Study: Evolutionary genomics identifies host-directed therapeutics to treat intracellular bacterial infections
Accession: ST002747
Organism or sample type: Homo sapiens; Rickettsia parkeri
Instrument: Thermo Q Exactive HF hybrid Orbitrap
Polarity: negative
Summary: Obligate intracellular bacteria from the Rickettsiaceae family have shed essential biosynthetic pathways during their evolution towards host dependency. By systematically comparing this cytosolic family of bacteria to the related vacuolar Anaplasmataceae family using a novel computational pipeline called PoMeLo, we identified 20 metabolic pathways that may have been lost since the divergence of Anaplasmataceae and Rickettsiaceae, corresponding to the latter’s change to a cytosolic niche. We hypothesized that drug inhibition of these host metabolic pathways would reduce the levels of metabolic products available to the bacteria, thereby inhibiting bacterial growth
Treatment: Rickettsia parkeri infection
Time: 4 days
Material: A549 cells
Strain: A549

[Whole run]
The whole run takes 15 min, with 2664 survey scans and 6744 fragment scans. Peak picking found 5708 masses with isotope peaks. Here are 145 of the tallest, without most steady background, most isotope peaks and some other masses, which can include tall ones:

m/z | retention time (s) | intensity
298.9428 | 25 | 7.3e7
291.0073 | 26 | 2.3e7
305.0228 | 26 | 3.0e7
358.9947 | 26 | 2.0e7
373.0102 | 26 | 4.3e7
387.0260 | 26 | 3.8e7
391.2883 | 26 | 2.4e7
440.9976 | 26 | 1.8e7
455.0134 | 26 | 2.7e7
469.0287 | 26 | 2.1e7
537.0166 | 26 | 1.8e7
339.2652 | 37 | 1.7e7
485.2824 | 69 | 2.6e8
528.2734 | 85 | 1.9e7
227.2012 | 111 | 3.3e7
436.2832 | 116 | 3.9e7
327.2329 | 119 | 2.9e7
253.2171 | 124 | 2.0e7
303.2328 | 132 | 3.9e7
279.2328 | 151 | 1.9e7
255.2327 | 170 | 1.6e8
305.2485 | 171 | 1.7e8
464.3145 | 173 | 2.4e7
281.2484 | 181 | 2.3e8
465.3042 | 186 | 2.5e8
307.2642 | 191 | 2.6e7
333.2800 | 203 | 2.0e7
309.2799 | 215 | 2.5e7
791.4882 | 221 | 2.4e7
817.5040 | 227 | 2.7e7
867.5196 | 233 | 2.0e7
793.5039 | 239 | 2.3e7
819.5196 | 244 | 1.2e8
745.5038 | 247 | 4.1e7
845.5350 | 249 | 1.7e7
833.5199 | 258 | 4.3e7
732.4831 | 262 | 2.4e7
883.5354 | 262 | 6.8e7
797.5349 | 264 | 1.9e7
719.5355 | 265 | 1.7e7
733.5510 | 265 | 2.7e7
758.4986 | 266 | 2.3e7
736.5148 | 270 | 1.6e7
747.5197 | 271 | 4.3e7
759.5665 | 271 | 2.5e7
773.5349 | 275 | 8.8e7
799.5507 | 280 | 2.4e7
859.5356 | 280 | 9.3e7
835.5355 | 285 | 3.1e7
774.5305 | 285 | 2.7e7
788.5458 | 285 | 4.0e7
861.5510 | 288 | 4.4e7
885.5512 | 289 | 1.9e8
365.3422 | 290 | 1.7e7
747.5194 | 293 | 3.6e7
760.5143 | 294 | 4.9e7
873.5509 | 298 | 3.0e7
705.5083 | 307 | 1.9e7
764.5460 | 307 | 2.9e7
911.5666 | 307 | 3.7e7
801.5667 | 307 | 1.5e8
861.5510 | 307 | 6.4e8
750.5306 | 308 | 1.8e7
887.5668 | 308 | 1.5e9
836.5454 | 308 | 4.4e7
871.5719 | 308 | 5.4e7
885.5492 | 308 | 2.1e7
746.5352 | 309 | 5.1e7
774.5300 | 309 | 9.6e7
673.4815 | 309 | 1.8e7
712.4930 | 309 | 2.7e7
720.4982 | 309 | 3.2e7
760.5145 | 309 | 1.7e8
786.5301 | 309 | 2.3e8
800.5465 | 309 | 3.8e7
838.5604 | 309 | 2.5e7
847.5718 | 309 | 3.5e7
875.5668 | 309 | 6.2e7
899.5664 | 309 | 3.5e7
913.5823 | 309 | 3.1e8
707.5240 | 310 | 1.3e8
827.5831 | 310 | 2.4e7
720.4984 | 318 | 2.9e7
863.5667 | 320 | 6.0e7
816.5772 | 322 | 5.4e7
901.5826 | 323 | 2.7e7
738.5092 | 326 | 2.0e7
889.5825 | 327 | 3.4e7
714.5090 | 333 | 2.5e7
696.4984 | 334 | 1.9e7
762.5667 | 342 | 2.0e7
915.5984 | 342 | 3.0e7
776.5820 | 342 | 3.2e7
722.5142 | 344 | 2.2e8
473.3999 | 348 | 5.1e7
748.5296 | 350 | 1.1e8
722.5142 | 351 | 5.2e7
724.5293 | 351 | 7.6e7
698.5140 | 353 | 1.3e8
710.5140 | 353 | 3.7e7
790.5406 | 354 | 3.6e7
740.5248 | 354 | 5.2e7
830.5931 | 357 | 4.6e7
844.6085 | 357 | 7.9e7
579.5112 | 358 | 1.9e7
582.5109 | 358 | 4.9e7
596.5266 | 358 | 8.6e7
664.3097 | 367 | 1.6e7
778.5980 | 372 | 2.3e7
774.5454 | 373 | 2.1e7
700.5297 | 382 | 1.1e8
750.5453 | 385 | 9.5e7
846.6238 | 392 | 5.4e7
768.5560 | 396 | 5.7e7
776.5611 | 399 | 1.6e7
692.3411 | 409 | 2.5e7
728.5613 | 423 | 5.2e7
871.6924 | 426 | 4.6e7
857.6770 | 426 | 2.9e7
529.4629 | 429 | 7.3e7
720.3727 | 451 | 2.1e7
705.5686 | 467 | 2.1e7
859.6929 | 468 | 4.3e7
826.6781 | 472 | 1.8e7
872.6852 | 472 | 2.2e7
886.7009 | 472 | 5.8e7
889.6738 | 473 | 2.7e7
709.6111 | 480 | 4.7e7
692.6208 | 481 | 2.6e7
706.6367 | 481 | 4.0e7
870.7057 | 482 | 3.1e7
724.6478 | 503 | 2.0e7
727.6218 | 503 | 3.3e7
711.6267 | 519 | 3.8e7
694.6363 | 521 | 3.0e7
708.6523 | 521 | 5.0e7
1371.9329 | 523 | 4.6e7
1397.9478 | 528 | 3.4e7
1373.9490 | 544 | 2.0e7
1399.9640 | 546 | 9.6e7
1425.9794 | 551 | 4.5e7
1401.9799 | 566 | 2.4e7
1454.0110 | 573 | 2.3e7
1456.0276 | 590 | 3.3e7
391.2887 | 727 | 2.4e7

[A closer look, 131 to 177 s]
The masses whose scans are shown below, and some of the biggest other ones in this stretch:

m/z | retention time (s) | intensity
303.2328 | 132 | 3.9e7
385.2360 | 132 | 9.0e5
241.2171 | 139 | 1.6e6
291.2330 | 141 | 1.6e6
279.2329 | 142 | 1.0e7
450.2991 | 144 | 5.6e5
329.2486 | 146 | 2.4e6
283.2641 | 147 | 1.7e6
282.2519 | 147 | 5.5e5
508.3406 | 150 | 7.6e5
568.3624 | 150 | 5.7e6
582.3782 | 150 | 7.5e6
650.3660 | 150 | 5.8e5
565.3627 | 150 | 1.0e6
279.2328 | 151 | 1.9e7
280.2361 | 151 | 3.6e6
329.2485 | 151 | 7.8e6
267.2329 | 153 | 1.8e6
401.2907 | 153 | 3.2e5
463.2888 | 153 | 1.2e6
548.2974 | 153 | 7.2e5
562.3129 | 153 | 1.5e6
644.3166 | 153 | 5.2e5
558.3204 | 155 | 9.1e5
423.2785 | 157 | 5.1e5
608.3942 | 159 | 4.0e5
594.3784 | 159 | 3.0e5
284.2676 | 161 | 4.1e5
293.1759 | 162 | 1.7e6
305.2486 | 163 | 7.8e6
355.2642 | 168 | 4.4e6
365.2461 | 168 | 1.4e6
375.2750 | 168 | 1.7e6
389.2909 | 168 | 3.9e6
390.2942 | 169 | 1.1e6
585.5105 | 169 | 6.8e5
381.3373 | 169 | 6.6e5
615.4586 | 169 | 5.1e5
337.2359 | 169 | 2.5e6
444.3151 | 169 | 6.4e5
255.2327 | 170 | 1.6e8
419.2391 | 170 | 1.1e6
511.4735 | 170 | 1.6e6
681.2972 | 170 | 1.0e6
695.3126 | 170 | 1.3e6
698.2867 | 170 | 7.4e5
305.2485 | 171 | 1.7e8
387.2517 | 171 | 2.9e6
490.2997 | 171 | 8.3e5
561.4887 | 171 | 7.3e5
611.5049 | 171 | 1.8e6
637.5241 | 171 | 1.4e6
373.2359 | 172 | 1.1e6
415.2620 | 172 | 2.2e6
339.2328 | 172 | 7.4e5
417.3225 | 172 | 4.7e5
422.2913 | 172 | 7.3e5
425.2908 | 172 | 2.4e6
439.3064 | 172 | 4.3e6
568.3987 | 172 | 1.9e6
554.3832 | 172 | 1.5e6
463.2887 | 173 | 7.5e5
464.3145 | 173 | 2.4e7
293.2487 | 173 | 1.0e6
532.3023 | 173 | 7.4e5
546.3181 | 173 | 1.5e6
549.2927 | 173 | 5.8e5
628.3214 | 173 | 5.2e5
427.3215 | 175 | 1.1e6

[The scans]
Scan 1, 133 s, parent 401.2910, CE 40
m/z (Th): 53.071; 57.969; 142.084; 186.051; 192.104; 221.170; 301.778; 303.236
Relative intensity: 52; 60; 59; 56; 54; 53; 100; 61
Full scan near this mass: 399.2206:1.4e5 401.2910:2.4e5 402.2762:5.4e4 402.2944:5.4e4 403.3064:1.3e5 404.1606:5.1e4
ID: Ion formula probably C22H41O6-. Much of the strong signal is not assigned to this ion.

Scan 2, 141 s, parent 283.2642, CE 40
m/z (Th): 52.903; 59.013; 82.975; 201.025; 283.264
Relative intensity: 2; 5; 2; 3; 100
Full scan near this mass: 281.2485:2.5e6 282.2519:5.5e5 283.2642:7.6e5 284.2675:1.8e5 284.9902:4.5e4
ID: Ion formula probably C18H35O2-.

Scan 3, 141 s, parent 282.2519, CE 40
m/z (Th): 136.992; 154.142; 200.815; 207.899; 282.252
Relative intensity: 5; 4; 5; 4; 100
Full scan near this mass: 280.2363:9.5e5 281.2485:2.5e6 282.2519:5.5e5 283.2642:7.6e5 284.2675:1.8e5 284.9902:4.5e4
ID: Ion formula probably C18H33O2-. The selected precursor is its M+1 isotope peak.

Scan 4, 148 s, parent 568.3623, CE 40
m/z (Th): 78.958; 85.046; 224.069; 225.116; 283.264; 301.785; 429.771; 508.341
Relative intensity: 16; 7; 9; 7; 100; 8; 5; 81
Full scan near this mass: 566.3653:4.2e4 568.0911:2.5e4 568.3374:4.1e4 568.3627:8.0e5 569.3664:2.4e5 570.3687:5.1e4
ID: Fragments are those of a lysophosphatidylcholine. Mass fits LPC 18:0, C26H54NO7P, as [M+HCOO]-.

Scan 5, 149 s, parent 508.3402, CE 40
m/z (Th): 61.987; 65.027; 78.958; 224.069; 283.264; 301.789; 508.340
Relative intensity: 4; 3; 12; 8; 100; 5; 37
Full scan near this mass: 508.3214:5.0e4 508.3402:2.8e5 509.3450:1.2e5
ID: Elutes with scan 4, whose fragments include this mass, so it may be a piece formed before the scan. From this scan alone: Likely formula C25H52NO7P ([M-H]-, ion C25H51NO7P-). Confidence 0.98. Likely class: Glycerophospholipids.
Possible structures for C25H52NO7P [M-H]- (probability):
- CCCCCCCCCCCCCCCCCC(=O)OCC(O)COP(=O)(O)OCCN(C)C (0.47)
- not listed (0.53)

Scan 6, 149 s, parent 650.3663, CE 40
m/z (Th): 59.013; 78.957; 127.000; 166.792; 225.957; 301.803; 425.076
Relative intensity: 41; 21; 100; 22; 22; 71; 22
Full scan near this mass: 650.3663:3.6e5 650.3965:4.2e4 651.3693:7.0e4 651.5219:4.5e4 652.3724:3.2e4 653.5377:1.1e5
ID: Ion formula probably C29H58NNaO11P-. Another ion of the same compound would help confirm this.

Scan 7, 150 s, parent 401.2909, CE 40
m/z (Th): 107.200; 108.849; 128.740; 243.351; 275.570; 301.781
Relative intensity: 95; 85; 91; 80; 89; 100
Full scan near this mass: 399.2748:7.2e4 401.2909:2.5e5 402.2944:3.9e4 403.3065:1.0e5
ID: Ion formula probably C22H41O6-. This scan alone may not settle the call. Much of the strong signal is not assigned to this ion.

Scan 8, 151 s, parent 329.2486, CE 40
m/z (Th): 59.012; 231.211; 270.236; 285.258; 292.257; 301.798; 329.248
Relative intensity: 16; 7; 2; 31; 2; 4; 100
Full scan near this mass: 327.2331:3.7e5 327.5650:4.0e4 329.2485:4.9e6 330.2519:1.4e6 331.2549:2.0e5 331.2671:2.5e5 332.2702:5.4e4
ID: Likely formula C22H34O2 ([M-H]-, ion C22H33O2-). Confidence 0.97. Likely class: Fatty Acyls.

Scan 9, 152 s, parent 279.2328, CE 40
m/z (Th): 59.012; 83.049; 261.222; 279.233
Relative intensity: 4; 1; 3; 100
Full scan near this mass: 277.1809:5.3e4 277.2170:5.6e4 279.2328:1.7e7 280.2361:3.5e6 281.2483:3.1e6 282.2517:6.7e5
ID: Precursor loses H2O to 261.222. Ion formula probably C18H31O2-. Confidence 0.77.

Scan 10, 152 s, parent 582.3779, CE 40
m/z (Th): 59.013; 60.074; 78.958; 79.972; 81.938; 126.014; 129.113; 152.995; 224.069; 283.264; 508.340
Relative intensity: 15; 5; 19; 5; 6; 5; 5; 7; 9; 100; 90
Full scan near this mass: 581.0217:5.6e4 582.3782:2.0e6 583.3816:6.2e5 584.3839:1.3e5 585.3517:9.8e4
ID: Appears at about the same time as scan 4, and the two masses fit one molecule, C26H54NO7P, as [M+HCOO]- there and [M+CH3COO]- here. C26H54NO7P, seen as [M+CH3COO]-: LPC 18:0. Branching and the place of the chain on the backbone are not determined. Compound class: lysophosphatidylcholine.

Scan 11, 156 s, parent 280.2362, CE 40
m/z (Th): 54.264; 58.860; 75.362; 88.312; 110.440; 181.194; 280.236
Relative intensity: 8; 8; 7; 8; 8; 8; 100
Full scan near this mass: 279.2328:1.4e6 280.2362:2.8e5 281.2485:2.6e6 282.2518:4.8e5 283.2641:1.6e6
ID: Ion formula probably C18H31O2-. The selected precursor is its M+1 isotope peak.

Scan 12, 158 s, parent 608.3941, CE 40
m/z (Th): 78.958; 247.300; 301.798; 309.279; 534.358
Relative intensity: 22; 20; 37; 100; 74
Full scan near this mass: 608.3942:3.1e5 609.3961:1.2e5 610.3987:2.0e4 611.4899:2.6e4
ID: Composition C30H59NO9P-; not identified further.

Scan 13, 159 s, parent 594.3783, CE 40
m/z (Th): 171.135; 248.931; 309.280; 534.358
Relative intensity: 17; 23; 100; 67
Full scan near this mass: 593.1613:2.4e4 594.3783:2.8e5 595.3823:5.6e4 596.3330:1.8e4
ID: Probably LPC 20:1, C28H56NO7P, as [M+HCOO]-.

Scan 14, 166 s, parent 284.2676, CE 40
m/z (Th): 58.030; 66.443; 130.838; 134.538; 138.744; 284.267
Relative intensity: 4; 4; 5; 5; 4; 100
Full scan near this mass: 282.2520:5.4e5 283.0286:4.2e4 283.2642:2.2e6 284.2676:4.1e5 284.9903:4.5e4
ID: Ion formula probably C18H35O2-. The selected precursor is its M+1 isotope peak.

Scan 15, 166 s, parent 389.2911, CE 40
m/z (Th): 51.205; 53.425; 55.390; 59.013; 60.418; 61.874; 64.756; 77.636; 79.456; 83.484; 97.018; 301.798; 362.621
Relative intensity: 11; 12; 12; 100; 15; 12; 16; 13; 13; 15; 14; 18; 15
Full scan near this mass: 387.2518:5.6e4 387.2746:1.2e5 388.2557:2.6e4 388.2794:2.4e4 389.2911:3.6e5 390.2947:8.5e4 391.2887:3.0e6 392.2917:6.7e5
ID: Ion formula probably C21H41O6-. Much of the strong signal is not assigned to this ion.

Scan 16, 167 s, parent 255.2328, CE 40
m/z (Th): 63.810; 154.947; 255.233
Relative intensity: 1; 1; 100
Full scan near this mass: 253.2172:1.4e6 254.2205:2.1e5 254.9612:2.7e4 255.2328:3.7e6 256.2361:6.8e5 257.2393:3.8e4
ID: Ion formula probably C16H31O2-. This scan alone may not settle the call.

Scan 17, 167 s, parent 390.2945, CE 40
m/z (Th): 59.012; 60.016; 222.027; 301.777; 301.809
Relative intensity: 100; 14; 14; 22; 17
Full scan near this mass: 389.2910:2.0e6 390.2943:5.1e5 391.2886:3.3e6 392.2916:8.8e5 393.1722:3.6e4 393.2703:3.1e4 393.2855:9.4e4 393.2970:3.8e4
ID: Ion formula probably C21H41O6-. The selected precursor is its M+1 isotope peak.

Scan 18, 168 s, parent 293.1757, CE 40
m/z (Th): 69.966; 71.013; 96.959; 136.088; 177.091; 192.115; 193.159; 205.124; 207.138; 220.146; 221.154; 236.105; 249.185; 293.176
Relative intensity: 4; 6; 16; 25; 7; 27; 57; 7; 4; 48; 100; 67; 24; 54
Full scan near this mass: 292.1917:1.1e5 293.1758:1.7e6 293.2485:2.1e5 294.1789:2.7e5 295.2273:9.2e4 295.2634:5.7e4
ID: Precursor ion composition C17H25O4-; no structure assigned.

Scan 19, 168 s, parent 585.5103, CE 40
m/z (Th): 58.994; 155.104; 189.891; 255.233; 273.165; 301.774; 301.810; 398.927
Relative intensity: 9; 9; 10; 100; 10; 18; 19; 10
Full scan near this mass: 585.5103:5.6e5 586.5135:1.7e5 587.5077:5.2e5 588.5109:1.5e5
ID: Ion formula probably C35H69O6-.

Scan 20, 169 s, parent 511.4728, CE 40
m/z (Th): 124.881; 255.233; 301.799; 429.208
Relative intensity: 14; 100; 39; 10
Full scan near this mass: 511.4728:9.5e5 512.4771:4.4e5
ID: Elutes with scan 16, and together they fit one molecule, C16H32O2, as [M-H]- there and [2M-H]- here. That would make the ion C32H63O4-.

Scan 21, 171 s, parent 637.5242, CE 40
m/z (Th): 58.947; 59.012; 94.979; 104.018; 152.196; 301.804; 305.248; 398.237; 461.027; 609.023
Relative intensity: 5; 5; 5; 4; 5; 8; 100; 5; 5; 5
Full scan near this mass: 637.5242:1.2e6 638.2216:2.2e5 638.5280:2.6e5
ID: Ion formula probably C39H71O6-. The selected precursor is its M+2 isotope peak. Confidence 0.68.

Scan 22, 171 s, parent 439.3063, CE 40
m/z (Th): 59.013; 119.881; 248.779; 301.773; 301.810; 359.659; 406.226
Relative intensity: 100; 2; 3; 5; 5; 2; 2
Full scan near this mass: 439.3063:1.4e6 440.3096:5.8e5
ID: Ion formula probably C23H44NaO6-. Another ion of the same compound would help confirm this.

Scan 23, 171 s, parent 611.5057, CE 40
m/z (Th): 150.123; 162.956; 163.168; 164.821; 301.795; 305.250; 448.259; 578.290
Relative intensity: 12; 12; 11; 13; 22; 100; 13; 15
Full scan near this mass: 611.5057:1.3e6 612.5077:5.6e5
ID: Ion formula probably C40H67O4-.

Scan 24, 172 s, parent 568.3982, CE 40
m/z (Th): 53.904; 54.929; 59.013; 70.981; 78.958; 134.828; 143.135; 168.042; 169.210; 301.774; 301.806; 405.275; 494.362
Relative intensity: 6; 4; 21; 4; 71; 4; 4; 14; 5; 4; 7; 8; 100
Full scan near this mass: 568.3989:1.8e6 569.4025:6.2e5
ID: Likely formula C26H56NO6P ([M+CH3COO]-, ion C28H59NO8P-). Confidence 0.89. Likely class: Glycerophospholipids.

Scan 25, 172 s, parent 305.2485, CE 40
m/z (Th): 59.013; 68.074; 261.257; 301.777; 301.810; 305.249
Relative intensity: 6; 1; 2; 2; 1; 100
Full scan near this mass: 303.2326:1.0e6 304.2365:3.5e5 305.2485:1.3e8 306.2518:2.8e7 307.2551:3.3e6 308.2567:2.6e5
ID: Precursor loses CO2 to 261.257. Ion formula probably C20H33O2-.

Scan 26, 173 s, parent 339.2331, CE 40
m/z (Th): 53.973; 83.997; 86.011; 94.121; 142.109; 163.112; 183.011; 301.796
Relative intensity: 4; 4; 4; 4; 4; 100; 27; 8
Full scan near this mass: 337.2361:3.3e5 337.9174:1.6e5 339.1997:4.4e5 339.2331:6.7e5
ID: Ion formula probably C23H31O2-. Confidence 0.55.
Possible structures for C23H32O2 [M-H]- (probability):
- 2,2`-Methylenebis(6-tert-butyl-p-cresol), Cc1cc(Cc2cc(C)cc(C(C)(C)C)c2O)c(O)c(C(C)(C)C)c1 (0.21)
- Cc1ccc(Cc2ccc(C)c(C(C)(C)C)c2O)c(O)c1C(C)(C)C (0.05)
- not listed (0.74)

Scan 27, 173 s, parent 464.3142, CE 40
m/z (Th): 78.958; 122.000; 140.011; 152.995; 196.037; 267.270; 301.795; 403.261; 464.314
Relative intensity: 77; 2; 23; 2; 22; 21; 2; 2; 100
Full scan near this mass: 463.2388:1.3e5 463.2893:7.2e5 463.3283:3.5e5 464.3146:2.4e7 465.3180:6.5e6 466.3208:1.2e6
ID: Composition C23H47NO6P-; not identified further.

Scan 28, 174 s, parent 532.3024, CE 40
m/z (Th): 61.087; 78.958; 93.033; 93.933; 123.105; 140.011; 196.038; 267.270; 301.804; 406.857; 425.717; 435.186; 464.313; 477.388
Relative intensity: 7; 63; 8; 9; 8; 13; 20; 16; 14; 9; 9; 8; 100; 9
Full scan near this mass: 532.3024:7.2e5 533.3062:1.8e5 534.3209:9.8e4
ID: Elutes with scan 27, and the two masses fit one molecule, C23H48NO6P, as [M-H]- there and [M-H+HCOONa]- here. A weak lead: LPE O-18:1, C23H48NO6P, [M-H+HCOONa]-. Another ion of the same compound would help confirm this. Confidence 0.55.

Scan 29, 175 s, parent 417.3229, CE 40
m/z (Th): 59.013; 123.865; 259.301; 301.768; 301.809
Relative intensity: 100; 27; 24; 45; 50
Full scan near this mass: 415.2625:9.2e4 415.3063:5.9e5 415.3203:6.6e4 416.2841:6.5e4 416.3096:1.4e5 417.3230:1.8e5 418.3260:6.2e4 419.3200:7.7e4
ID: Composition C23H45O6-; not identified further. This scan alone may not settle the call.

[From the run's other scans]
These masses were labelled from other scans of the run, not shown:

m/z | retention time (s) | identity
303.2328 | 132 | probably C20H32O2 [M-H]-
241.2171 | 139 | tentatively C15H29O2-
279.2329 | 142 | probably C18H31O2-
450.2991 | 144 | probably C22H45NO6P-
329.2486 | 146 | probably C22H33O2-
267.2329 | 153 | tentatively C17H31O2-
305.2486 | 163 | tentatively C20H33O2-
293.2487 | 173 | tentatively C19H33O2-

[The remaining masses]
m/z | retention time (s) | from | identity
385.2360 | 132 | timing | probably [M-H+CH3COONa]- of the molecule that gives 303.2328 (C20H32O2)
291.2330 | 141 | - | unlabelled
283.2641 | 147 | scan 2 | tentatively C18H35O2-
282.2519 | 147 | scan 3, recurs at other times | perhaps an isotope peak of C18H33O2- (perhaps background, or a peak's tail)
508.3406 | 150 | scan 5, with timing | C25H51NO7P-, probably an in-source fragment of the molecule that gives 582.3782 (putatively LPC 18:0)
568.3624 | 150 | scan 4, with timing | probably [M+HCOO]- of the molecule that gives 582.3782 (putatively LPC 18:0)
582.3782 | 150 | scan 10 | putatively LPC 18:0, C26H54NO7P [M+CH3COO]-
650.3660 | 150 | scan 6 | tentatively C29H58NNaO11P-
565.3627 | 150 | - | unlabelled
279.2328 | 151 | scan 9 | tentatively C18H31O2-
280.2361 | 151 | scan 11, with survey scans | probably an isotope peak of 279.2328
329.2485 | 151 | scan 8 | probably C22H34O2 [M-H]-
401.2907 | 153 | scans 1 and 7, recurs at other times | tentatively C22H41O6- (the spectrum may be mixed) (perhaps background, or a peak's tail)
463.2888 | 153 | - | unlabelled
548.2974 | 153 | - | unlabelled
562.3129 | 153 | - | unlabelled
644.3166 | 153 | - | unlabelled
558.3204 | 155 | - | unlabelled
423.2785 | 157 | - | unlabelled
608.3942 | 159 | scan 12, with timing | probably [M+CH3COO]- of the molecule that gives 594.3784 (likely LPC 20:1)
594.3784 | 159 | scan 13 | likely LPC 20:1, C28H56NO7P [M+HCOO]-
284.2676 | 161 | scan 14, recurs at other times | perhaps an isotope peak of C18H35O2- (perhaps background, or a peak's tail)
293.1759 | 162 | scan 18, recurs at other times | C17H25O4- (perhaps background, or a peak's tail)
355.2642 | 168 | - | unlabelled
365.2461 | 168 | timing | probably [M+Cl]- of the molecule that gives 389.2909 (tentatively C19H38O4)
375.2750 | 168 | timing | probably [M+HCOO]- of the molecule that gives 389.2909 (tentatively C19H38O4)
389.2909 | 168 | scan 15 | tentatively C21H41O6- (the spectrum may be mixed), which with 375.2750 and 365.2461 fits [M+CH3COO]- of C19H38O4
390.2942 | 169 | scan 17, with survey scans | probably an isotope peak of 389.2909
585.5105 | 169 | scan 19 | tentatively C35H69O6-
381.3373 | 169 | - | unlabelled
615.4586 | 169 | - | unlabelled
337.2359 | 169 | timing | probably [M-H+CH3COONa]- of the molecule that gives 255.2327 (tentatively C16H32O2)
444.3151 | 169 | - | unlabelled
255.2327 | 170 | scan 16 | tentatively C16H31O2-, which with 337.2359 and 511.4735 fits [M-H]- of C16H32O2
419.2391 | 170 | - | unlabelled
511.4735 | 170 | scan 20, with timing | probably [2M-H]- of the molecule that gives 255.2327 (tentatively C16H32O2)
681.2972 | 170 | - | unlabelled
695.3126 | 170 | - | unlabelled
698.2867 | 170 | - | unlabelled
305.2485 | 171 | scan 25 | tentatively C20H33O2-, which with 373.2359, 387.2517 and 611.5049 fits [M-H]- of C20H34O2
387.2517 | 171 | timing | probably [M-H+CH3COONa]- of the molecule that gives 305.2485 (tentatively C20H34O2)
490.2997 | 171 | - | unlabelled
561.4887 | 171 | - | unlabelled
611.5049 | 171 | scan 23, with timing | probably [2M-H]- of the molecule that gives 305.2485 (tentatively C20H34O2)
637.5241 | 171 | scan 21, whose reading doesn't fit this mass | unlabelled
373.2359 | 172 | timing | probably [M-H+HCOONa]- of the molecule that gives 305.2485 (tentatively C20H34O2)
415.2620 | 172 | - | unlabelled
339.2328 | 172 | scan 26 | tentatively C23H31O2-
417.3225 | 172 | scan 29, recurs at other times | probably C23H45O6- (perhaps background, or a peak's tail)
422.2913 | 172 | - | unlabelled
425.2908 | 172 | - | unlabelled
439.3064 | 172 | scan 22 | tentatively C23H44NaO6-
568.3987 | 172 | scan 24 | probably C26H56NO6P [M+CH3COO]-
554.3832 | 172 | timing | probably [M+HCOO]- of the molecule that gives 568.3987 (C26H56NO6P)
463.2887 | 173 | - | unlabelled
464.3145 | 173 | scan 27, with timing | probably [M-H]- of the molecule that gives 532.3023 (tentatively LPE O-18:1)
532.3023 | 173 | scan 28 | tentatively LPE O-18:1, C23H48NO6P [M-H+HCOONa]-
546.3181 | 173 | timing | probably [M-H+CH3COONa]- of the molecule that gives 532.3023 (tentatively LPE O-18:1)
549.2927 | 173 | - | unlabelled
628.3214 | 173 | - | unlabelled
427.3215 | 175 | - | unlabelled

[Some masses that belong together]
- At 132 s, 2 masses probably come from one molecule, C20H32O2: 303.2328 [M-H]- and 385.2360 [M-H+CH3COONa]-.
- At 150 s, 3 masses probably come from one molecule, putatively LPC 18:0 (C26H54NO7P): 582.3782 [M+CH3COO]-, 568.3624 [M+HCOO]- and 508.3406 fragment.
- At 159 s, 2 masses probably come from one molecule, likely LPC 20:1 (C28H56NO7P): 594.3784 [M+HCOO]- and 608.3942 [M+CH3COO]-.
- At 168 s, 3 masses probably come from one molecule, C19H38O4: 389.2909 [M+CH3COO]-, 375.2750 [M+HCOO]- and 365.2461 [M+Cl]-.
- At 170 s, 3 masses probably come from one molecule, C16H32O2: 255.2327 [M-H]-, 337.2359 [M-H+CH3COONa]- and 511.4735 [2M-H]-.
- At 171 s, 4 masses probably come from one molecule, C20H34O2: 305.2485 [M-H]-, 373.2359 [M-H+HCOONa]-, 387.2517 [M-H+CH3COONa]- and 611.5049 [2M-H]-.
- At 172 s, 2 masses probably come from one molecule, C26H56NO6P: 568.3987 [M+CH3COO]- and 554.3832 [M+HCOO]-.
- At 173 s, 3 masses probably come from one molecule, tentatively LPE O-18:1 (C23H48NO6P): 532.3023 [M-H+HCOONa]-, 464.3145 [M-H]- and 546.3181 [M-H+CH3COONa]-.